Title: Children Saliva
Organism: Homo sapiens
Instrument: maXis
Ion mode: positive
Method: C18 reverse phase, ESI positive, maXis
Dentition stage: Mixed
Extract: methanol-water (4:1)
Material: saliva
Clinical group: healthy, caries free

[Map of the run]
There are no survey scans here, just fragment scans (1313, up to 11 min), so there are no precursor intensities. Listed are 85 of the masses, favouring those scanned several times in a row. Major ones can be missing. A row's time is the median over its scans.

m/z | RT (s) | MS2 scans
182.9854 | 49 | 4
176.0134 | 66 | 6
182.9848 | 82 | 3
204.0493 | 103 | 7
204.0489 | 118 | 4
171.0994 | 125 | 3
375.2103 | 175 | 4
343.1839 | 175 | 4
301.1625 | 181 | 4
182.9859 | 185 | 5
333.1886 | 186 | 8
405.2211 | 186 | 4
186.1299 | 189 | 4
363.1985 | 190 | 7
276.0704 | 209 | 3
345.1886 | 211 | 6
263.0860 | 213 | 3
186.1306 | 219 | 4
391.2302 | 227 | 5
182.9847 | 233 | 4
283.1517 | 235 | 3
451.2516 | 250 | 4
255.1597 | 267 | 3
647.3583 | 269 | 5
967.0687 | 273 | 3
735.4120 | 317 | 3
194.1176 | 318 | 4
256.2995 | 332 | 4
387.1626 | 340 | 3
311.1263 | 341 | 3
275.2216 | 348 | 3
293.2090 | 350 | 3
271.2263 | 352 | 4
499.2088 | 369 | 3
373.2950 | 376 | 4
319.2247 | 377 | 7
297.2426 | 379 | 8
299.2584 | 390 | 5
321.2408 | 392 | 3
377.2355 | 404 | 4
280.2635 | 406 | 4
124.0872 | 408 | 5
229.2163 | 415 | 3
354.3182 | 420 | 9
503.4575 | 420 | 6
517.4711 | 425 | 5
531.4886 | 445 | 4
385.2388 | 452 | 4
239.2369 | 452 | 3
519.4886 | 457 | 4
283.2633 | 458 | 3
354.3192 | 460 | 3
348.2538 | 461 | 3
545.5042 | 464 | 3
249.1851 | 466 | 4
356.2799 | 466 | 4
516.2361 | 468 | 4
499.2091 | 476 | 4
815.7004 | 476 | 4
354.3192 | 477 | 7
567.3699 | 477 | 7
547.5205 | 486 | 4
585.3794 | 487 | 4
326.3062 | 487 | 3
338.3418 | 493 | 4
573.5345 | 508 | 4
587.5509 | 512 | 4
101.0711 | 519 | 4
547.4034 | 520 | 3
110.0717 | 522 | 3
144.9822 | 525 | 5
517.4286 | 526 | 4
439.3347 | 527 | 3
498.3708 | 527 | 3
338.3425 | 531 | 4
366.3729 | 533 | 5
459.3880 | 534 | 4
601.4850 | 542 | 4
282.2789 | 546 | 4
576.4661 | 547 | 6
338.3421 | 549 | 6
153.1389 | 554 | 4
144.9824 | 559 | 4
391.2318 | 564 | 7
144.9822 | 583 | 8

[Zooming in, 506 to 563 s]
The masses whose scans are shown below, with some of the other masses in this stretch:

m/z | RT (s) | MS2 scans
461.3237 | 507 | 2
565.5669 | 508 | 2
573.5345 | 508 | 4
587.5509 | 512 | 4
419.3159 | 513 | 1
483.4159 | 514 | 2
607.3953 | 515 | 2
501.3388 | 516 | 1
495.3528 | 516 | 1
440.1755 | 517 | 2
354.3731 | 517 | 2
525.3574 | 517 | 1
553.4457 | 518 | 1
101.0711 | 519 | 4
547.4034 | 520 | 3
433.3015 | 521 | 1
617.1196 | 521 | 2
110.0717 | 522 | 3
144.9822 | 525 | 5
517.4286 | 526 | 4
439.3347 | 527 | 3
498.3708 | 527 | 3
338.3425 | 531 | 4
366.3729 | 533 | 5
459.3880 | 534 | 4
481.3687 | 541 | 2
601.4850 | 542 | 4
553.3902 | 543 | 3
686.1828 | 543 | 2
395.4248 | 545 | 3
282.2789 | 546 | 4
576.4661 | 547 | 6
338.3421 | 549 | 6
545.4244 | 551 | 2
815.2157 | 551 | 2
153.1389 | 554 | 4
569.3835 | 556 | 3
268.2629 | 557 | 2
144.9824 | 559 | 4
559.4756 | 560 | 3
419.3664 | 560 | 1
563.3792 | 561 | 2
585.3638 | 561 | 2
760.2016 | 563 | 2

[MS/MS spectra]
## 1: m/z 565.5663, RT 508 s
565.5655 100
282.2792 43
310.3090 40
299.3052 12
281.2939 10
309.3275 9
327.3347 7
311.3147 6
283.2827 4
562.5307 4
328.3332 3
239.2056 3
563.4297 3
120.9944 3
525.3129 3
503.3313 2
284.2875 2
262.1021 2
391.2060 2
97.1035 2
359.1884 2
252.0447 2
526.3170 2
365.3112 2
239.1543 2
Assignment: Likely N-[2-(hexadecanoylamino)ethyl]octadecanamide, CCCCCCCCCCCCCCCCCC(=O)NCCNC(=O)CCCCCCCCCCCCCCC or a close isomer (C36H72N2O2, [M+H]+). Confidence 0.71.
Peaks: 281.2939 = C18H37N2+; 282.2792 = C18H36NO+; 299.3052 = C18H39N2O+; 309.3275 = C20H41N2+; 310.3090 = C20H40NO+; 327.3347 = C20H43N2O+; 565.5655 = precursor

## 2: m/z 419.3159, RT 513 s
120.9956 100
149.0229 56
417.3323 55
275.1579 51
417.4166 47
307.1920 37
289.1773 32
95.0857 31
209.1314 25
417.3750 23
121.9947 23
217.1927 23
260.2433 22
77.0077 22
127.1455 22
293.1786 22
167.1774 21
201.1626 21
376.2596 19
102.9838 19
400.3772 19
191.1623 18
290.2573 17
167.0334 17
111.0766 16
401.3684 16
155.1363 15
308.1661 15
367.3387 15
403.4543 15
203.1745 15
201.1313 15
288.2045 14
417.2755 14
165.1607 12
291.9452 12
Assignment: Ion formula probably C26H43O4+. Some main peaks are unassigned, so the spectrum may be mixed.

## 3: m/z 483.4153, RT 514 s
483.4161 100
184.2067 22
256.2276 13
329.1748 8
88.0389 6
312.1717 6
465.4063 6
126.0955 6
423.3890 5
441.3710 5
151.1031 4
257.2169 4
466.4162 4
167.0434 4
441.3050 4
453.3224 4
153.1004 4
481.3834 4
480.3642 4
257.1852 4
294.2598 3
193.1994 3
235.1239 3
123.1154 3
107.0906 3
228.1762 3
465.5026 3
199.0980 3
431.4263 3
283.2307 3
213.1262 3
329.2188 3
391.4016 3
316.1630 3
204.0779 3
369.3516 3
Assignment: Small ions: 88.0389 C3H6NO2+. No formula scored well. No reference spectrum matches.

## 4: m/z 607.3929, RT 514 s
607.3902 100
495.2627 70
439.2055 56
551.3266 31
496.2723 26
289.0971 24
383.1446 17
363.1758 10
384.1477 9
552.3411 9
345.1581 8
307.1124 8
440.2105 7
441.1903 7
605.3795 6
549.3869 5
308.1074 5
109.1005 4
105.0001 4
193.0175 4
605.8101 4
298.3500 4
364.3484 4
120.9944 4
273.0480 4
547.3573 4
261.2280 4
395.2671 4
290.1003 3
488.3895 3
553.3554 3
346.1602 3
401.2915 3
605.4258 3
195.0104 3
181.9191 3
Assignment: C38H56O4P+; most likely C38H55O4P as [M+H]+. No structure assigned. Confidence 0.77.
Structure candidates for C38H55O4P [M+H]+, most likely first: CC(C)(C)c1ccc(OP(=O)(Oc2ccc(C(C)(C)C)cc2C(C)(C)C)Oc2ccc(C(C)(C)C)cc2C(C)(C)C)cc1 (in silico): 20%; other: 80%
Peaks: 109.1005 = C8H13+; 289.0971 = C16H18O3P+; 307.1124 = C23H15O+; 384.1477 = C22H25O4P+•; 439.2055 = C26H32O4P+; 495.2627 = C30H40O4P+; 496.2723 = C30H41O4P+•; 551.3266 = C34H48O4P+; 607.3902 = precursor

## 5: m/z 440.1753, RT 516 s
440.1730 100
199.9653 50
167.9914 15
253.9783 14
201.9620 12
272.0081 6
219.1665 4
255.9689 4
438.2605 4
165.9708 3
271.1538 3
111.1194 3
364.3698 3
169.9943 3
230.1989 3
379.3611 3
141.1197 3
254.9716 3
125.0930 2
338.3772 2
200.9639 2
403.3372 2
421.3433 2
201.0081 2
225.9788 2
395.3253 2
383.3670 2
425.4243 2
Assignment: Ion formula probably C22H34NO2S3+. This scan alone may not settle the call.

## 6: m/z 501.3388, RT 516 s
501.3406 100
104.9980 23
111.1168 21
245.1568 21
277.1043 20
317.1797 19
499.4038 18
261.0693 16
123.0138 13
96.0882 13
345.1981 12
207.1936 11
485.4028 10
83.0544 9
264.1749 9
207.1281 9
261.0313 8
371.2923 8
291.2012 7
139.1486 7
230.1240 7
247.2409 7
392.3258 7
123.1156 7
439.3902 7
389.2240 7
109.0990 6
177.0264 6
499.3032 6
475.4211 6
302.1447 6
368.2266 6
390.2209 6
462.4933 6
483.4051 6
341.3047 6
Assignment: Small ions: 139.1486 C10H19+, 111.1168 C8H15+. No formula scored well. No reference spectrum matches.

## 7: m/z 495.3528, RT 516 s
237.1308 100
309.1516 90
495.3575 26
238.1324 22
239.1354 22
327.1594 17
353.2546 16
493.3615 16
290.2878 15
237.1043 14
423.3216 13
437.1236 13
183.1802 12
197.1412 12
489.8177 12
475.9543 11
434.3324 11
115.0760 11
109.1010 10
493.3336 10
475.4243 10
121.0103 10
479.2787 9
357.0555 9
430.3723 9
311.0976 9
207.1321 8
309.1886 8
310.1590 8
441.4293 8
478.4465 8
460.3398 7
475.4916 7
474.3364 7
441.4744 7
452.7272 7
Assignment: Small ions: 115.0760 C6H11O2+, 109.1010 C8H13+. No formula scored well. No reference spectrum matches.

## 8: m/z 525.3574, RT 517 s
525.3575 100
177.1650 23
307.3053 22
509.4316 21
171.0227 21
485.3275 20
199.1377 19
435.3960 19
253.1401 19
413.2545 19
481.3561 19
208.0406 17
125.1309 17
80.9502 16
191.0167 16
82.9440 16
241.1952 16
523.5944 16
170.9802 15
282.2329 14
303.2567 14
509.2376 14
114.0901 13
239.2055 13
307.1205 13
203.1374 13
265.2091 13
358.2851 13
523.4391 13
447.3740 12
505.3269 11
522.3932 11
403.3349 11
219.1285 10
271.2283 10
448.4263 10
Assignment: Ion formula probably C28H54NaO5S+. Another ion of the same compound would help confirm this.

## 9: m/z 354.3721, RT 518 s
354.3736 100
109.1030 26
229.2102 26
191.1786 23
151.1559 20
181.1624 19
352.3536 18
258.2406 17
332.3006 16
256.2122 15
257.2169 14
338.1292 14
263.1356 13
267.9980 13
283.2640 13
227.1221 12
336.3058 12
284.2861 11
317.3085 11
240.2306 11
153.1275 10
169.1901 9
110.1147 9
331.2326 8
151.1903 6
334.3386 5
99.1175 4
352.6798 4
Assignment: Ion formula probably C23H48NO+. This scan alone may not settle the call. Some main peaks are unassigned, so the spectrum may be mixed.

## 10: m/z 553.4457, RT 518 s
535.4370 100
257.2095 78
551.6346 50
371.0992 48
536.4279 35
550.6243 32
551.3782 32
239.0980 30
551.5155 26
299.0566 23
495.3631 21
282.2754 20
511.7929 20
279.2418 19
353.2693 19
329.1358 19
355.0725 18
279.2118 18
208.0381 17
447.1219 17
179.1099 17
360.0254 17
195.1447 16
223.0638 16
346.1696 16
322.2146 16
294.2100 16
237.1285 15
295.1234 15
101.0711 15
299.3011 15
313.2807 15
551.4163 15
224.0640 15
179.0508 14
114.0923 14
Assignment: Ion formula probably C33H61O6+. Some main peaks are unassigned, so the spectrum may be mixed.

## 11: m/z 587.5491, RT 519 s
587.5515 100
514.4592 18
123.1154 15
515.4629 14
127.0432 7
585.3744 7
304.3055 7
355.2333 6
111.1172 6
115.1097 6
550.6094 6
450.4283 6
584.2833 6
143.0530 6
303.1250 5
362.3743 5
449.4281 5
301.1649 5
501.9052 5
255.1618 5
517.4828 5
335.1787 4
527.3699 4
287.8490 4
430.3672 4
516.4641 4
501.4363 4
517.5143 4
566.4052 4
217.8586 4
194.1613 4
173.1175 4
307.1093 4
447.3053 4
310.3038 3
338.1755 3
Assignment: Elutes with scan 1, and the two masses fit one molecule, C36H72N2O2, as [M+H]+ there and [M+Na]+ here. That would make the ion C36H72N2NaO2+.

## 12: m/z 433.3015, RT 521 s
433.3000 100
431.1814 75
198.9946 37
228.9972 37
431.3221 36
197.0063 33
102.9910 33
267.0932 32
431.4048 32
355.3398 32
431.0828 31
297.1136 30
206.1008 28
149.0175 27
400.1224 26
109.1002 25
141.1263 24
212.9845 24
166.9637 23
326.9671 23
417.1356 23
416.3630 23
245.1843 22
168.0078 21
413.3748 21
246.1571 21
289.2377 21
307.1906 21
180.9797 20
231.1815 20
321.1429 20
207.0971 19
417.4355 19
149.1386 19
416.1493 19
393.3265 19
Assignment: Small ions: 149.1386 C5H17N4O+. No formula scored well. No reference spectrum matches.

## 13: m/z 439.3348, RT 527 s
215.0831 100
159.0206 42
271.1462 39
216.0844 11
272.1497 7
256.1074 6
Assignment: C26H48O3P+; most likely C26H47O3P as [M+H]+. No structure assigned. Confidence 0.98.
Structure candidates for C26H47O3P [M+H]+, most likely first: (2,4-ditert-butylphenyl) dodecyl hydrogen phosphite, CCCCCCCCCCCCOP(O)Oc1ccc(C(C)(C)C)cc1C(C)(C)C: 46%; [dodecoxy(octoxy)phosphoryl]benzene, CCCCCCCCCCCCOP(=O)(OCCCCCCCC)c1ccccc1: 4%; other: 50%
Peaks: 159.0206 = C6H8O3P+; 215.0831 = C10H16O3P+; 271.1462 = C14H24O3P+

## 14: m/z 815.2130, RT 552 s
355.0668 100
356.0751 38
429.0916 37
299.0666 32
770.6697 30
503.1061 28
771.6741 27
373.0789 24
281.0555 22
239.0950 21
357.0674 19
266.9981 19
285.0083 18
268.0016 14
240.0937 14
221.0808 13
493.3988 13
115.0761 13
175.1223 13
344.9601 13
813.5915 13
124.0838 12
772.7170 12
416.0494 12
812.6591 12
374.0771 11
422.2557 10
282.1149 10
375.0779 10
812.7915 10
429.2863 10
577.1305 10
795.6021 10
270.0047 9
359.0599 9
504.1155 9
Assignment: Reads as siloxane background ion. This scan alone may not settle the call. Confidence 0.93.

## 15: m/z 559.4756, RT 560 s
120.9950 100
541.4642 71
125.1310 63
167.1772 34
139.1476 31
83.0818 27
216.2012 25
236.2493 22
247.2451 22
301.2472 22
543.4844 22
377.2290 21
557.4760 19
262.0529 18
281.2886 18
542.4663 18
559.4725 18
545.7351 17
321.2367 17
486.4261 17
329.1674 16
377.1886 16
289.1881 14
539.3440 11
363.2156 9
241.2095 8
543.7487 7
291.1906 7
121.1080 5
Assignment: Ion formula probably C36H63O4+. This scan alone may not settle the call. Some main peaks are unassigned, so the spectrum may be mixed.

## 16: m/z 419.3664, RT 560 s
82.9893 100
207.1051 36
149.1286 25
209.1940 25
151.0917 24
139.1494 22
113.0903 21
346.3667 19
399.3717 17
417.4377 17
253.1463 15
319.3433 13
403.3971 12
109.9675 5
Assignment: Ion formula probably C24H52O3P+. This scan alone may not settle the call. Some main peaks are unassigned, so the spectrum may be mixed.

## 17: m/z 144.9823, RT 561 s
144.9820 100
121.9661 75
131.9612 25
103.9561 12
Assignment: Reads as inorganic or metal-containing ion. This scan alone may not settle the call. Confidence 0.67.

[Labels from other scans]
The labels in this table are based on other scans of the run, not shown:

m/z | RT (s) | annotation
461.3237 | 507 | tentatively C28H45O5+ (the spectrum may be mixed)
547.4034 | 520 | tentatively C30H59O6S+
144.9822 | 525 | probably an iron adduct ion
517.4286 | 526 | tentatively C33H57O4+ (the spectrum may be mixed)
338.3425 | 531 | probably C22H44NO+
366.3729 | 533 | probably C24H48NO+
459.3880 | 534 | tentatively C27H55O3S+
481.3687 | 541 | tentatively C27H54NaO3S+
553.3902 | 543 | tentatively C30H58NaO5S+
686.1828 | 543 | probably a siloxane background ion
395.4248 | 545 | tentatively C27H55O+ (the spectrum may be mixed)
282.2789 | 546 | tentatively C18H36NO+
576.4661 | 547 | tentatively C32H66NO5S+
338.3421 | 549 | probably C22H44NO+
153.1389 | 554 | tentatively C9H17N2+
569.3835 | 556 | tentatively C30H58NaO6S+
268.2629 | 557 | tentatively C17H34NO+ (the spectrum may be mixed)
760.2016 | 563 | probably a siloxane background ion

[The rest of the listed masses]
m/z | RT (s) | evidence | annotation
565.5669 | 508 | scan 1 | likely N-[2-(hexadecanoylamino)ethyl]octadecanamide or an isomer, C36H72N2O2 [M+H]+, usually a lab contaminant
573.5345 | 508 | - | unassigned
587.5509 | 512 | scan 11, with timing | probably [M+Na]+ of the molecule that gives 565.5669 (likely N-[2-(hexadecanoylamino)ethyl]octadecanamide or an isomer), usually a lab contaminant
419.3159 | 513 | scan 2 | tentatively C26H43O4+ (the spectrum may be mixed)
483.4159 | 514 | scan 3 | unassigned
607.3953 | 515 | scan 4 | probably C38H55O4P [M+H]+
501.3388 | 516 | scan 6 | unassigned
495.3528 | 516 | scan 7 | unassigned
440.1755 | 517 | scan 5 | tentatively C22H34NO2S3+
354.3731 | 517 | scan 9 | tentatively C23H48NO+ (the spectrum may be mixed)
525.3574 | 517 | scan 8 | tentatively C28H54NaO5S+
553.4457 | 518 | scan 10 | tentatively C33H61O6+ (the spectrum may be mixed)
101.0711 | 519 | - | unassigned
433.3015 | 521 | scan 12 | unassigned
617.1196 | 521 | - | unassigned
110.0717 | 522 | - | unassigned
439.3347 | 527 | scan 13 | probably C26H47O3P [M+H]+
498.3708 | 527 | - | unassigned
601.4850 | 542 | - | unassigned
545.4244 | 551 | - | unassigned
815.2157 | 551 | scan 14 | probably a siloxane background ion
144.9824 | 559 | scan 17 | probably an inorganic or metal-containing ion
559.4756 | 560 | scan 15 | tentatively C36H63O4+ (the spectrum may be mixed)
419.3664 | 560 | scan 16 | tentatively C24H52O3P+ (the spectrum may be mixed)
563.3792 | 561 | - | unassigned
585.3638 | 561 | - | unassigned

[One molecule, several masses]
- At 508 s, 2 masses probably come from one molecule, likely N-[2-(hexadecanoylamino)ethyl]octadecanamide or an isomer (C36H72N2O2), usually a lab contaminant: 565.5669 [M+H]+ and 587.5509 [M+Na]+.